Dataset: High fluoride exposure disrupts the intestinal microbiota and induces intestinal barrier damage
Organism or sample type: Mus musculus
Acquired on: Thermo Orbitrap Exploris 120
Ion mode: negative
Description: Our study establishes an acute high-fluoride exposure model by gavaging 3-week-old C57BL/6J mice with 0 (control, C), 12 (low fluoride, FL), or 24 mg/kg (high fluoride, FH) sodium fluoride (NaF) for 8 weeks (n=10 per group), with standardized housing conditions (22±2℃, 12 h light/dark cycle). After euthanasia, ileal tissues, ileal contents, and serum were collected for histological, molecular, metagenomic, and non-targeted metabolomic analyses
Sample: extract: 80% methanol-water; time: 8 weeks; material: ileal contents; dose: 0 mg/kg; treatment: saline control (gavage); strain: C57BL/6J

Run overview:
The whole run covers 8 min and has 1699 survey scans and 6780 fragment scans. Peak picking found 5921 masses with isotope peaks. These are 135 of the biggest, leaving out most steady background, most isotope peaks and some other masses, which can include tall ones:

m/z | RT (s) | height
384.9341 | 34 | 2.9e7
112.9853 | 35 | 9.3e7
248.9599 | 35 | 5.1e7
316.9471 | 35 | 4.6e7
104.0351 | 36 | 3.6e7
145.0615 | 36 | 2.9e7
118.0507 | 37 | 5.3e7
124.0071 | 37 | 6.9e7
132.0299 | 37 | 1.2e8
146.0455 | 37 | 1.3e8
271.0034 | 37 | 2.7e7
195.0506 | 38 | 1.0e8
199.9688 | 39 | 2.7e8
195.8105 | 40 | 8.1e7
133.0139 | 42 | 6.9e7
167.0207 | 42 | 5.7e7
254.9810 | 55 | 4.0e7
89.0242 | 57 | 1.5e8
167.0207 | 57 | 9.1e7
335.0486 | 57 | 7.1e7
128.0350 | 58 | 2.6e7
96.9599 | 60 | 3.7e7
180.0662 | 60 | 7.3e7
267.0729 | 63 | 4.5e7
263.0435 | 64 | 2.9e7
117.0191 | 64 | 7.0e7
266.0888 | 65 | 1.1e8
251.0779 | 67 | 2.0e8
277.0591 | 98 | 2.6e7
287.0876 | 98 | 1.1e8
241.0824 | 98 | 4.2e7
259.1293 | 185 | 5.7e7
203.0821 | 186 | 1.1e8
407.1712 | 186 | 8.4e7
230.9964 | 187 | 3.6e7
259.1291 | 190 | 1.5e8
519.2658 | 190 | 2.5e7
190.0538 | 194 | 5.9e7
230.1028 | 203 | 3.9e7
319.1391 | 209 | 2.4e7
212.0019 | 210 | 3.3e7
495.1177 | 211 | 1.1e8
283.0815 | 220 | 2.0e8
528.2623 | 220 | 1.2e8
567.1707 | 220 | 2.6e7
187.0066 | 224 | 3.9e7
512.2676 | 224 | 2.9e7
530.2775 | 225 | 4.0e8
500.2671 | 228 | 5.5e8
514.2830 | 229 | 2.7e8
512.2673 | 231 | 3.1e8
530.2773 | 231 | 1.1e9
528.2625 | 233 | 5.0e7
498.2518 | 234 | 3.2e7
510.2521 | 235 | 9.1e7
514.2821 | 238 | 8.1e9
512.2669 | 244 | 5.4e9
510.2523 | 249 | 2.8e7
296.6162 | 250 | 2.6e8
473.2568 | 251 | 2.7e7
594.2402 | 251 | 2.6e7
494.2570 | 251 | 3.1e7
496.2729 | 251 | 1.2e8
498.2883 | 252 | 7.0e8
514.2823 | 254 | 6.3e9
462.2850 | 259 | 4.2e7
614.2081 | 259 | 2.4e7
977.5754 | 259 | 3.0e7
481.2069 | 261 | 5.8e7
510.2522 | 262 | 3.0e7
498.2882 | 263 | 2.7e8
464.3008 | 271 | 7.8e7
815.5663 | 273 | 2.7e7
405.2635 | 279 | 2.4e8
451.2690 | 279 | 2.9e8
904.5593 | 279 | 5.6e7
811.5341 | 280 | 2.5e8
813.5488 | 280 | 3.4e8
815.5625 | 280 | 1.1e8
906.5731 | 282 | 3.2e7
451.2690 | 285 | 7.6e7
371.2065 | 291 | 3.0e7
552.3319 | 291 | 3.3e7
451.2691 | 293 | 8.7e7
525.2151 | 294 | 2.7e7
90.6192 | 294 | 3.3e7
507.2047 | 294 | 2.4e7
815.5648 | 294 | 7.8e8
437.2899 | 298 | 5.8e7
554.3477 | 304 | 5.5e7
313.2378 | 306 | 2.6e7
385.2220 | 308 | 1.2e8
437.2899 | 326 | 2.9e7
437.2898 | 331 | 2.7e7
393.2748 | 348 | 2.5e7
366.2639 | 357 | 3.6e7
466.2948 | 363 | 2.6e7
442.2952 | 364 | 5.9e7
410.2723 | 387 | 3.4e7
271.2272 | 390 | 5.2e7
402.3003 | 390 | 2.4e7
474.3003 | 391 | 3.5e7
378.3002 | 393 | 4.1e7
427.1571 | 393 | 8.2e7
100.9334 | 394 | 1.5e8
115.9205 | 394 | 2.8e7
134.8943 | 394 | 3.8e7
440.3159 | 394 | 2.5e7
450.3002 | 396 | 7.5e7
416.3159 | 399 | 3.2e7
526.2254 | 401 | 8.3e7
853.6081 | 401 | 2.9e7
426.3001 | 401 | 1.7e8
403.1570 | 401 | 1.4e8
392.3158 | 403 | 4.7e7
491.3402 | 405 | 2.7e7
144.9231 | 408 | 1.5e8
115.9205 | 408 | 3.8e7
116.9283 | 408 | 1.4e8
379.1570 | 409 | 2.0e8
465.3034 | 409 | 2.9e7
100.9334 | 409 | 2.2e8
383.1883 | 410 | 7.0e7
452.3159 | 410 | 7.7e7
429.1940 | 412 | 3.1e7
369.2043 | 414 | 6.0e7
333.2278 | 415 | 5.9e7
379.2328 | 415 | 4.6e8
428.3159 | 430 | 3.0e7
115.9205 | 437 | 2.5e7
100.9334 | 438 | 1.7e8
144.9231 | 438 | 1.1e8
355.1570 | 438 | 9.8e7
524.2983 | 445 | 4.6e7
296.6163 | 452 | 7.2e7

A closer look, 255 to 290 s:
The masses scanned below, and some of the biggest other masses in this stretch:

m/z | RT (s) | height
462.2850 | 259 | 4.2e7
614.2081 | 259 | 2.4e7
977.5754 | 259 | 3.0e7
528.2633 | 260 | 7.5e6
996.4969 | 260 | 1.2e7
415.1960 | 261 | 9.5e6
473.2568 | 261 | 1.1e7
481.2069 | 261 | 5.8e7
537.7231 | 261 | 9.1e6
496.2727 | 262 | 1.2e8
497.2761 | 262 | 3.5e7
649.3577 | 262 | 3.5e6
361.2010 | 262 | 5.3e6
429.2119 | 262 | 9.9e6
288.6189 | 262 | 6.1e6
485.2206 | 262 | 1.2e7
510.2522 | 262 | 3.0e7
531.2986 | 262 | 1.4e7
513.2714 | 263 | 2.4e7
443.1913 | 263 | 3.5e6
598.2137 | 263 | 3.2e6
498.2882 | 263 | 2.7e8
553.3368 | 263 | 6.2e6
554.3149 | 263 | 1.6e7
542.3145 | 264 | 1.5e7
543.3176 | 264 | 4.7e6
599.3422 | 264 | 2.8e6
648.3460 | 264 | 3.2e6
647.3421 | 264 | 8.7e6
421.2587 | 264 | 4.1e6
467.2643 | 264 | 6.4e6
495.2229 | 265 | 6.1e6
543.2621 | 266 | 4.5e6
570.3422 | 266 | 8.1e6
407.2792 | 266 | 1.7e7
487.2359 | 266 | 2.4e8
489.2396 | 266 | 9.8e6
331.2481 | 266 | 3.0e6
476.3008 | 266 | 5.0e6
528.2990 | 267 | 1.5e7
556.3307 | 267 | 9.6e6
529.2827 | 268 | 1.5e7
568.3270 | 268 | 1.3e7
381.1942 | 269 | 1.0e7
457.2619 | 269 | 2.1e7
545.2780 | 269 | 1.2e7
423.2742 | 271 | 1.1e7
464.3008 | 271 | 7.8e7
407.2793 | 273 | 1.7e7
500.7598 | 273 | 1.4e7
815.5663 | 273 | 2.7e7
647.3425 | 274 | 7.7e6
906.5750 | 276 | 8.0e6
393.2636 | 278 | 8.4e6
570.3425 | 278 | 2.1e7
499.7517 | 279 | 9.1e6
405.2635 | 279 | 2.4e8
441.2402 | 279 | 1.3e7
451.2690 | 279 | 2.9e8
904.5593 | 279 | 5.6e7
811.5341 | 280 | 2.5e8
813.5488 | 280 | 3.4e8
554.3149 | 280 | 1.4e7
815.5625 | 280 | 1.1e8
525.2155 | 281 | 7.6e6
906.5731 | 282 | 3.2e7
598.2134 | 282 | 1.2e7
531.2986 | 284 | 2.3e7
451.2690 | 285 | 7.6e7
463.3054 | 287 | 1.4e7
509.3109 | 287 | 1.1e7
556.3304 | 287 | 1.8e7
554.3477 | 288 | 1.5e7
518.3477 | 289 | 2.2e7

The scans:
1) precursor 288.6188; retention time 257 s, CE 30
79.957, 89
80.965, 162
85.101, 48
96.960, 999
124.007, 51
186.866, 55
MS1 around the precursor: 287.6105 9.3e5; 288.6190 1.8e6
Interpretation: Reads as inorganic or metal-containing ion. (p = 0.80)

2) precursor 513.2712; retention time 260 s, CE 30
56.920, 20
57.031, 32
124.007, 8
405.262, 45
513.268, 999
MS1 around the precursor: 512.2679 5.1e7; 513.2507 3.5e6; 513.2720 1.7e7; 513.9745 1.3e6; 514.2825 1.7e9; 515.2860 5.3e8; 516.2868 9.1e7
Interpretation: Tentative composition C26H41O10-. This ion alone may not settle the call.

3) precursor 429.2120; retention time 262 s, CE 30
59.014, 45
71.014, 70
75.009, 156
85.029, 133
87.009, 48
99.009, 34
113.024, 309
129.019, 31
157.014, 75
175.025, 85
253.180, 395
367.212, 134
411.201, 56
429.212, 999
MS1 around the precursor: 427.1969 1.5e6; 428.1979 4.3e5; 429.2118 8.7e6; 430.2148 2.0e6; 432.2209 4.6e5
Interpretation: Ion formula C21H33O9-; adduct and structure open. (p = 1.00)

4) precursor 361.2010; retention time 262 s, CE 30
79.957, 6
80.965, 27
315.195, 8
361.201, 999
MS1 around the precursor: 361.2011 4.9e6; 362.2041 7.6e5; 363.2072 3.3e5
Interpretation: Losses from the precursor: CH2O2 to 315.195. Tentative composition C21H29O5-.

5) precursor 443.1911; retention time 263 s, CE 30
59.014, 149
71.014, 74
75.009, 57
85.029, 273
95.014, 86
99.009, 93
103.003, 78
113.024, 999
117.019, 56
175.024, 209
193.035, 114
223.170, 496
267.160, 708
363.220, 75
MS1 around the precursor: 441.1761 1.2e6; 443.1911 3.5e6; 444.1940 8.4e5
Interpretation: Ion formula C21H31O10-; adduct and structure open. (p = 1.00)

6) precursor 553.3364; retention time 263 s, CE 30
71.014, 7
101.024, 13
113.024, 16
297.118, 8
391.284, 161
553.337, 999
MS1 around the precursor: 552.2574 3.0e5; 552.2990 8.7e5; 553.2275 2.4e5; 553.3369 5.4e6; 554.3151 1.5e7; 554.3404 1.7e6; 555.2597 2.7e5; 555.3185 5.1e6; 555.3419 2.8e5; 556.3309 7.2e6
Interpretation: Ion formula C30H49O9-; adduct and structure open. (p = 1.00)

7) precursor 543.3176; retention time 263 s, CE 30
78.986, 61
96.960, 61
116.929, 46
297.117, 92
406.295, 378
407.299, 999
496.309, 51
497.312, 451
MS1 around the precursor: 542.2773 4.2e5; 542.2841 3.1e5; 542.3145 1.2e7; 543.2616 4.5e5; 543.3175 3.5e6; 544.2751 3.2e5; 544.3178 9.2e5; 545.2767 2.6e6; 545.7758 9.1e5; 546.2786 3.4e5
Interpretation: Losses from the precursor: CH2O2 to 497.312. Ion formula C28H48NO7S-; adduct and structure open. (p = 0.93) Likely class: Steroids and steroid derivatives. The selected precursor is its M+1 isotope peak.

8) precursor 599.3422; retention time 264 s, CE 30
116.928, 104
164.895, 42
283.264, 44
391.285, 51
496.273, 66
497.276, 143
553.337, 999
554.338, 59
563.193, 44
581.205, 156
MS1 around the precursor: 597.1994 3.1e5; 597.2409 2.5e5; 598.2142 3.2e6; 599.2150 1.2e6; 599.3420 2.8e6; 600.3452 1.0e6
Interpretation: Ion formula C31H51O11-; adduct and structure open. (p = 0.97)

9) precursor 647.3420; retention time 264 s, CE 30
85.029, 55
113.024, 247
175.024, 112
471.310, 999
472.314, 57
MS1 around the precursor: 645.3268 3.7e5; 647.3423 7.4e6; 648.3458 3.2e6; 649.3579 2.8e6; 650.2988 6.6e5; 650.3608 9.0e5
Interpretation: C35H51O11-; most likely C35H52O11 as [M-H]-. No structure assigned. (p = 0.91)

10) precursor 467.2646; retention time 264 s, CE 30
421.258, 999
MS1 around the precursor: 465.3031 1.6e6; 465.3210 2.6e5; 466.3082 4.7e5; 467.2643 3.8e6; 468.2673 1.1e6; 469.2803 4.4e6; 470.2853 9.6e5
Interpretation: Ion formula C25H39O8-; adduct and structure open. (p = 1.00) Likely class: Steroids and steroid derivatives.

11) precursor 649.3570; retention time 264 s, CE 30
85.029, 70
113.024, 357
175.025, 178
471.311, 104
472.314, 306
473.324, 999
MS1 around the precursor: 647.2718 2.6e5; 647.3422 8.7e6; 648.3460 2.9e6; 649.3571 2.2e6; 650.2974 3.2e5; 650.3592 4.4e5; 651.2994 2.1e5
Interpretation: Losses from the precursor: C6H8O6 to 473.324. C35H53O11-; most likely C35H54O11 as [M-H]-. No structure assigned.

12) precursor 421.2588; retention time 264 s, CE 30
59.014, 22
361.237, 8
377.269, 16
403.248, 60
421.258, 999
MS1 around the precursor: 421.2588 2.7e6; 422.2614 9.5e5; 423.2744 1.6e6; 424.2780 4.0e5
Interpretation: Comes out with scan 10, whose fragments include this mass, so it may be a piece broken off in the ion source. Going by this scan only: Ion formula C24H37O6-; adduct and structure open. (p = 1.00)

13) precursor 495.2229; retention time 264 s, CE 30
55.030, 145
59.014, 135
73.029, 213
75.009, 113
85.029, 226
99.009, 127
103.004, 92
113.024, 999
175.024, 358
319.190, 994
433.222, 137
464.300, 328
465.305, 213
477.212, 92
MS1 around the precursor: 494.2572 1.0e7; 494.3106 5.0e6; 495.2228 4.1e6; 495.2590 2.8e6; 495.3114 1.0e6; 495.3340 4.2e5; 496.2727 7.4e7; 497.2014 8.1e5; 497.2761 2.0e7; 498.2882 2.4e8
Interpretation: Ion formula C25H35O10-; adduct and structure open. (p = 1.00)

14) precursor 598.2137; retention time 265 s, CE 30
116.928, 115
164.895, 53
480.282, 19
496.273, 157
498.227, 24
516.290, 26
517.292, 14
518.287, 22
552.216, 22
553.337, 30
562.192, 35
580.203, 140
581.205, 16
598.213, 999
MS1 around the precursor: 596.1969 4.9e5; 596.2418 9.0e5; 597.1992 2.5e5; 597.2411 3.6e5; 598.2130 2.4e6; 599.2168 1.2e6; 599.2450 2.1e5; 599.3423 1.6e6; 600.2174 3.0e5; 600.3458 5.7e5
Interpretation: Losses from the precursor: H2O to 580.203, 2 H2O to 562.192. No formula scored well. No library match.

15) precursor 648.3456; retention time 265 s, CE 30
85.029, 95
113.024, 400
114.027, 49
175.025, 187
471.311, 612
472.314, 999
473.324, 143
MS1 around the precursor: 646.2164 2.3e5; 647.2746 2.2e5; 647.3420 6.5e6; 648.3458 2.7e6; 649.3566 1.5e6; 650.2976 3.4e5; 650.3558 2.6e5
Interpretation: Losses from the precursor: C6H8O6 to 472.314. C35H51O11-; most likely C35H52O11 as [M-H]-. No structure assigned. The selected precursor is its M+1 isotope peak. (p = 0.79)

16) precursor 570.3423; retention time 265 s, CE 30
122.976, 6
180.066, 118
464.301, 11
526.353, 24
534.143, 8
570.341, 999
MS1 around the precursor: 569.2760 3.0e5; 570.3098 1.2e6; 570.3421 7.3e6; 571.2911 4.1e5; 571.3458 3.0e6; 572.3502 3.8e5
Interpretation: Losses from the precursor: CO2 to 526.353. [M-H]- of C33H49NO7; probably Tyr-CA, CC(CCC(=O)NC(Cc1ccc(O)cc1)C(=O)O)C1CCC2C3C(O)CC4CC(O)CCC4(C)C3CC(O)C12C or a near isomer. (p = 0.88).
Structure candidates for C33H49NO7 [M-H]-, most likely first:
Tyr-CA, CC(CCC(=O)NC(Cc1ccc(O)cc1)C(=O)O)C1CCC2C3C(O)CC4CC(O)CCC4(C)C3CC(O)C12C 10%
Tyr-aMCA, CC(CCC(=O)NC(Cc1ccc(O)cc1)C(=O)O)C1CCC2C3C(O)C(O)C4CC(O)CCC4(C)C3CCC12C (in silico) 5%
CC(CCC(=O)NC(Cc1ccc(O)cc1)C(=O)O)C1C(O)CC2C3C(O)CC4CC(O)CCC4(C)C3CCC21C (in silico) 3%
something else 82%

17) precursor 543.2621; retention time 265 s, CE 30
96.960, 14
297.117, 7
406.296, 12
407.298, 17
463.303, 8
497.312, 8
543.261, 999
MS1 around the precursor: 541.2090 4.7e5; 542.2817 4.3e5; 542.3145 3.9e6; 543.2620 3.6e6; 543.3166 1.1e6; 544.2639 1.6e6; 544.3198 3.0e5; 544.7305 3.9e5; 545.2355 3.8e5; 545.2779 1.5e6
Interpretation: C27H43O9S-; most likely C27H44O9S as [M-H]-. No structure assigned. A better scan would help confirm this. (p = 0.72)

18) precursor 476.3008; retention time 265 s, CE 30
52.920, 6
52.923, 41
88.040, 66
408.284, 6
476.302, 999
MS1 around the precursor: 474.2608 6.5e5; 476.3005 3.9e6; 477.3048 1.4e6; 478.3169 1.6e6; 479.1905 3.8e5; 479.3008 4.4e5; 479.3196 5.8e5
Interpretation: C27H42NO6-; most likely C27H43NO6 as [M-H]-. No structure assigned. (p = 0.82).
Structure candidates for C27H43NO6 [M-H]-, most likely first:
CC(NC(=O)CCC(C)C1CCC2C3C(O)CC4CC(O)CCC4(C)C3CC(=O)C12C)C(=O)O (in silico) 9%
CC(CCC(=O)N(C)CC(=O)O)C1CCC2C3C(O)CC4CC(=O)CCC4(C)C3CC(O)C12C (in silico) 3%
CC(NC(=O)CCC(C)C1CCC2C3C(=O)C(O)C4CC(O)CCC4(C)C3CCC12C)C(=O)O (in silico) 3%
something else 85%

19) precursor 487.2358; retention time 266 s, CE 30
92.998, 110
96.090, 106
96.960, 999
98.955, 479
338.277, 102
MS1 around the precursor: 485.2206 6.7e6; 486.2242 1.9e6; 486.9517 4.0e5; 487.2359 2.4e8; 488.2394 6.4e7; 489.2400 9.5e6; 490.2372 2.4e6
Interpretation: Tentative composition C24H39O8S-. (p = 0.67)

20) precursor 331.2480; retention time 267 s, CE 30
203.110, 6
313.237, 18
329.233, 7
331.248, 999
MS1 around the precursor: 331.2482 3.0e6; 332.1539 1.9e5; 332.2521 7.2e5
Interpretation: Losses from the precursor: H2O to 313.237. C18H35O5-; most likely C18H36O5 as [M-H]-. No structure assigned. (p = 0.90)

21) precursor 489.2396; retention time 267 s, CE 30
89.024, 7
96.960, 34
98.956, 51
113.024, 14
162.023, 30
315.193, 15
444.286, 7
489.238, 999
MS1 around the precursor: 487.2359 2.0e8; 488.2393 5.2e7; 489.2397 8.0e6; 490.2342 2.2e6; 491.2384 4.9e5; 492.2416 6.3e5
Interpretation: No formula scored well. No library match.

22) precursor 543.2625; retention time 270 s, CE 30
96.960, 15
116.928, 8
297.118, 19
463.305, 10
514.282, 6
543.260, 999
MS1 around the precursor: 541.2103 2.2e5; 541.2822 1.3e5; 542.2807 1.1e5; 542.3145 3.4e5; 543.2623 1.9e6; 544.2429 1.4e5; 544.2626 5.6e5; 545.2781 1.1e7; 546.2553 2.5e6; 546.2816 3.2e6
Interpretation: C27H43O9S-; most likely C27H44O9S as [M-H]-. No structure assigned. A better scan would help confirm this. (p = 0.72)

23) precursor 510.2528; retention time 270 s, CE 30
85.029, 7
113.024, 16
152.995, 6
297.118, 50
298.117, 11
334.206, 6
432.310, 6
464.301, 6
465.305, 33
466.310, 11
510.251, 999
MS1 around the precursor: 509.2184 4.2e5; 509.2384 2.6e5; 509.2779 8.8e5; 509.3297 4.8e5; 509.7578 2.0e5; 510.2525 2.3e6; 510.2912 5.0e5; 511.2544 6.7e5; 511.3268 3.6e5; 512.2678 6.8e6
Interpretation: No formula scored well. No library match.

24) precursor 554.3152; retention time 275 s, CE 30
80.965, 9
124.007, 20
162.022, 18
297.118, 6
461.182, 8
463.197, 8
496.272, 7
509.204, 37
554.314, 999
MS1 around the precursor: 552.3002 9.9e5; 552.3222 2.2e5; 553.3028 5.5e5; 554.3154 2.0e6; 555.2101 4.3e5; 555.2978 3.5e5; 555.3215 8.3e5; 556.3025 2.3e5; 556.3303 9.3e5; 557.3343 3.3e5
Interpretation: C29H48NO7S-; most likely C29H49NO7S as [M-H]-. No structure assigned. A better scan would help confirm this. (p = 0.77)

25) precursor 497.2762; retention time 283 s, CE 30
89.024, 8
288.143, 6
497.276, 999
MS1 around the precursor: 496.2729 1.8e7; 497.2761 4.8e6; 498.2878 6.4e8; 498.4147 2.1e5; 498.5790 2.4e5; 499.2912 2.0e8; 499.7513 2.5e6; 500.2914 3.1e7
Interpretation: Tentative composition C26H41O9-. This ion alone may not settle the call. (p = 0.80)

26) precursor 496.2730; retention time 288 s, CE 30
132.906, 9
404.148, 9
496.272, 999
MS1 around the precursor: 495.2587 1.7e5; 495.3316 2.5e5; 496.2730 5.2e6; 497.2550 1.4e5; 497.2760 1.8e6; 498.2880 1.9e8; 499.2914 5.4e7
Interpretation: Tentative composition C26H42NO6S-. This ion alone may not settle the call.

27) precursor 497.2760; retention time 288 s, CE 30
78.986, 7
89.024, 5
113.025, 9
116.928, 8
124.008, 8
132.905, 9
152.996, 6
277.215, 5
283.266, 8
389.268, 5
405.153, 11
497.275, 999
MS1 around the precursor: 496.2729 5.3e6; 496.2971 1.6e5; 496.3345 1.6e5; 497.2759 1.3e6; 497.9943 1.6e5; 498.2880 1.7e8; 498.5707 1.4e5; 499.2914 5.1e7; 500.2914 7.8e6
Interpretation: Tentative composition C26H41O9-. This ion alone may not settle the call.

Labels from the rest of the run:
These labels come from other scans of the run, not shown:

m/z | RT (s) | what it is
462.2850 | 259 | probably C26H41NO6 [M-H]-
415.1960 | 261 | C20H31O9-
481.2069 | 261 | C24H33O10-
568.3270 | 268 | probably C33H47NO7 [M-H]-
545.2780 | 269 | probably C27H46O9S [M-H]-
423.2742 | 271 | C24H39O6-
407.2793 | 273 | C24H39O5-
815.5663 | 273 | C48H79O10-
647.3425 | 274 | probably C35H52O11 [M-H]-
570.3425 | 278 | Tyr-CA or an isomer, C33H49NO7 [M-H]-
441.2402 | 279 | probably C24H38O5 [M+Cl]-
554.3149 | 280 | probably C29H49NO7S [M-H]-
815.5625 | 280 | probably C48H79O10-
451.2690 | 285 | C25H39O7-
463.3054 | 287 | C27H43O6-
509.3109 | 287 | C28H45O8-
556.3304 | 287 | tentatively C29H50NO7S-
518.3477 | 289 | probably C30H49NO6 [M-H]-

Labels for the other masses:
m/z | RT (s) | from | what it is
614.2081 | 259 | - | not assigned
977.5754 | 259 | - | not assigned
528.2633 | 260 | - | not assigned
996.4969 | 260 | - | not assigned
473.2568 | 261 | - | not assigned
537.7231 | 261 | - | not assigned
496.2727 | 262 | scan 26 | tentatively C26H42NO6S-
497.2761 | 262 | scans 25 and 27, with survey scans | probably an isotope peak of 496.2727, and not the ion that its scan alone suggests
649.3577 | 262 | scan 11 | probably C35H54O11 [M-H]-
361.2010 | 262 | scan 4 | tentatively C21H29O5-
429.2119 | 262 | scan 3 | C21H33O9-
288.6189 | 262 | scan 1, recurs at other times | probably an inorganic or metal-containing ion (perhaps background, or a peak's tail)
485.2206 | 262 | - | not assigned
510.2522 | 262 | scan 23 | not assigned
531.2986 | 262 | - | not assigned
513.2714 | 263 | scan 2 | tentatively C26H41O10-
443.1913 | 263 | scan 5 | C21H31O10-
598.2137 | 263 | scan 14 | not assigned
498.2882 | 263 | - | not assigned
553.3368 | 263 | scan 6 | C30H49O9-
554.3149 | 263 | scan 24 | probably C29H49NO7S [M-H]-
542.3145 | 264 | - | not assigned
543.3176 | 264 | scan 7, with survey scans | probably an isotope peak of 542.3145
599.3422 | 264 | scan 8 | C31H51O11-
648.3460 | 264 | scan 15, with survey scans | probably an isotope peak of 647.3421
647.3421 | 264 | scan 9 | probably C35H52O11 [M-H]-
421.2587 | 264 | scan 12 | C24H37O6-
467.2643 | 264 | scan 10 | C25H39O8-
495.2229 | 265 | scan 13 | C25H35O10-
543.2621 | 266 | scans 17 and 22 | probably C27H44O9S [M-H]-
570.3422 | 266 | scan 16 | likely Tyr-CA or an isomer, C33H49NO7 [M-H]-
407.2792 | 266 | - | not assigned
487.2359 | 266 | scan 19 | tentatively C24H39O8S-
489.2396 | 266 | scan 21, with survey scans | probably an isotope peak of 487.2359
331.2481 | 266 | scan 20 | probably C18H36O5 [M-H]-
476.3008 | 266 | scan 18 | probably C27H43NO6 [M-H]-
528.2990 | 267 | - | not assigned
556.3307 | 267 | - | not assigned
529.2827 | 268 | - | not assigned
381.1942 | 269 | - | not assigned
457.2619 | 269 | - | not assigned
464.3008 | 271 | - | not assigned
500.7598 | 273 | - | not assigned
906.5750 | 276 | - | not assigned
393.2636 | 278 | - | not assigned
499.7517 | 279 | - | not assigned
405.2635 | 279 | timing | probably [M-H]- of the molecule that gives 441.2402 (C24H38O5)
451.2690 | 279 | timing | probably [M+HCOO]- of the molecule that gives 441.2402 (C24H38O5)
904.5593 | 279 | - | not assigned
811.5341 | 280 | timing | probably [2M-H]- of the molecule that gives 441.2402 (C24H38O5)
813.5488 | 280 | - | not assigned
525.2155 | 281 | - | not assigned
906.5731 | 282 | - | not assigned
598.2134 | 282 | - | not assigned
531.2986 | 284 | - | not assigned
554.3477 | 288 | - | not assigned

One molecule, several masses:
- At 279 s, 4 masses probably come from one molecule, C24H38O5: 441.2402 [M+Cl]-, 405.2635 [M-H]-, 451.2690 [M+HCOO]- and 811.5341 [2M-H]-.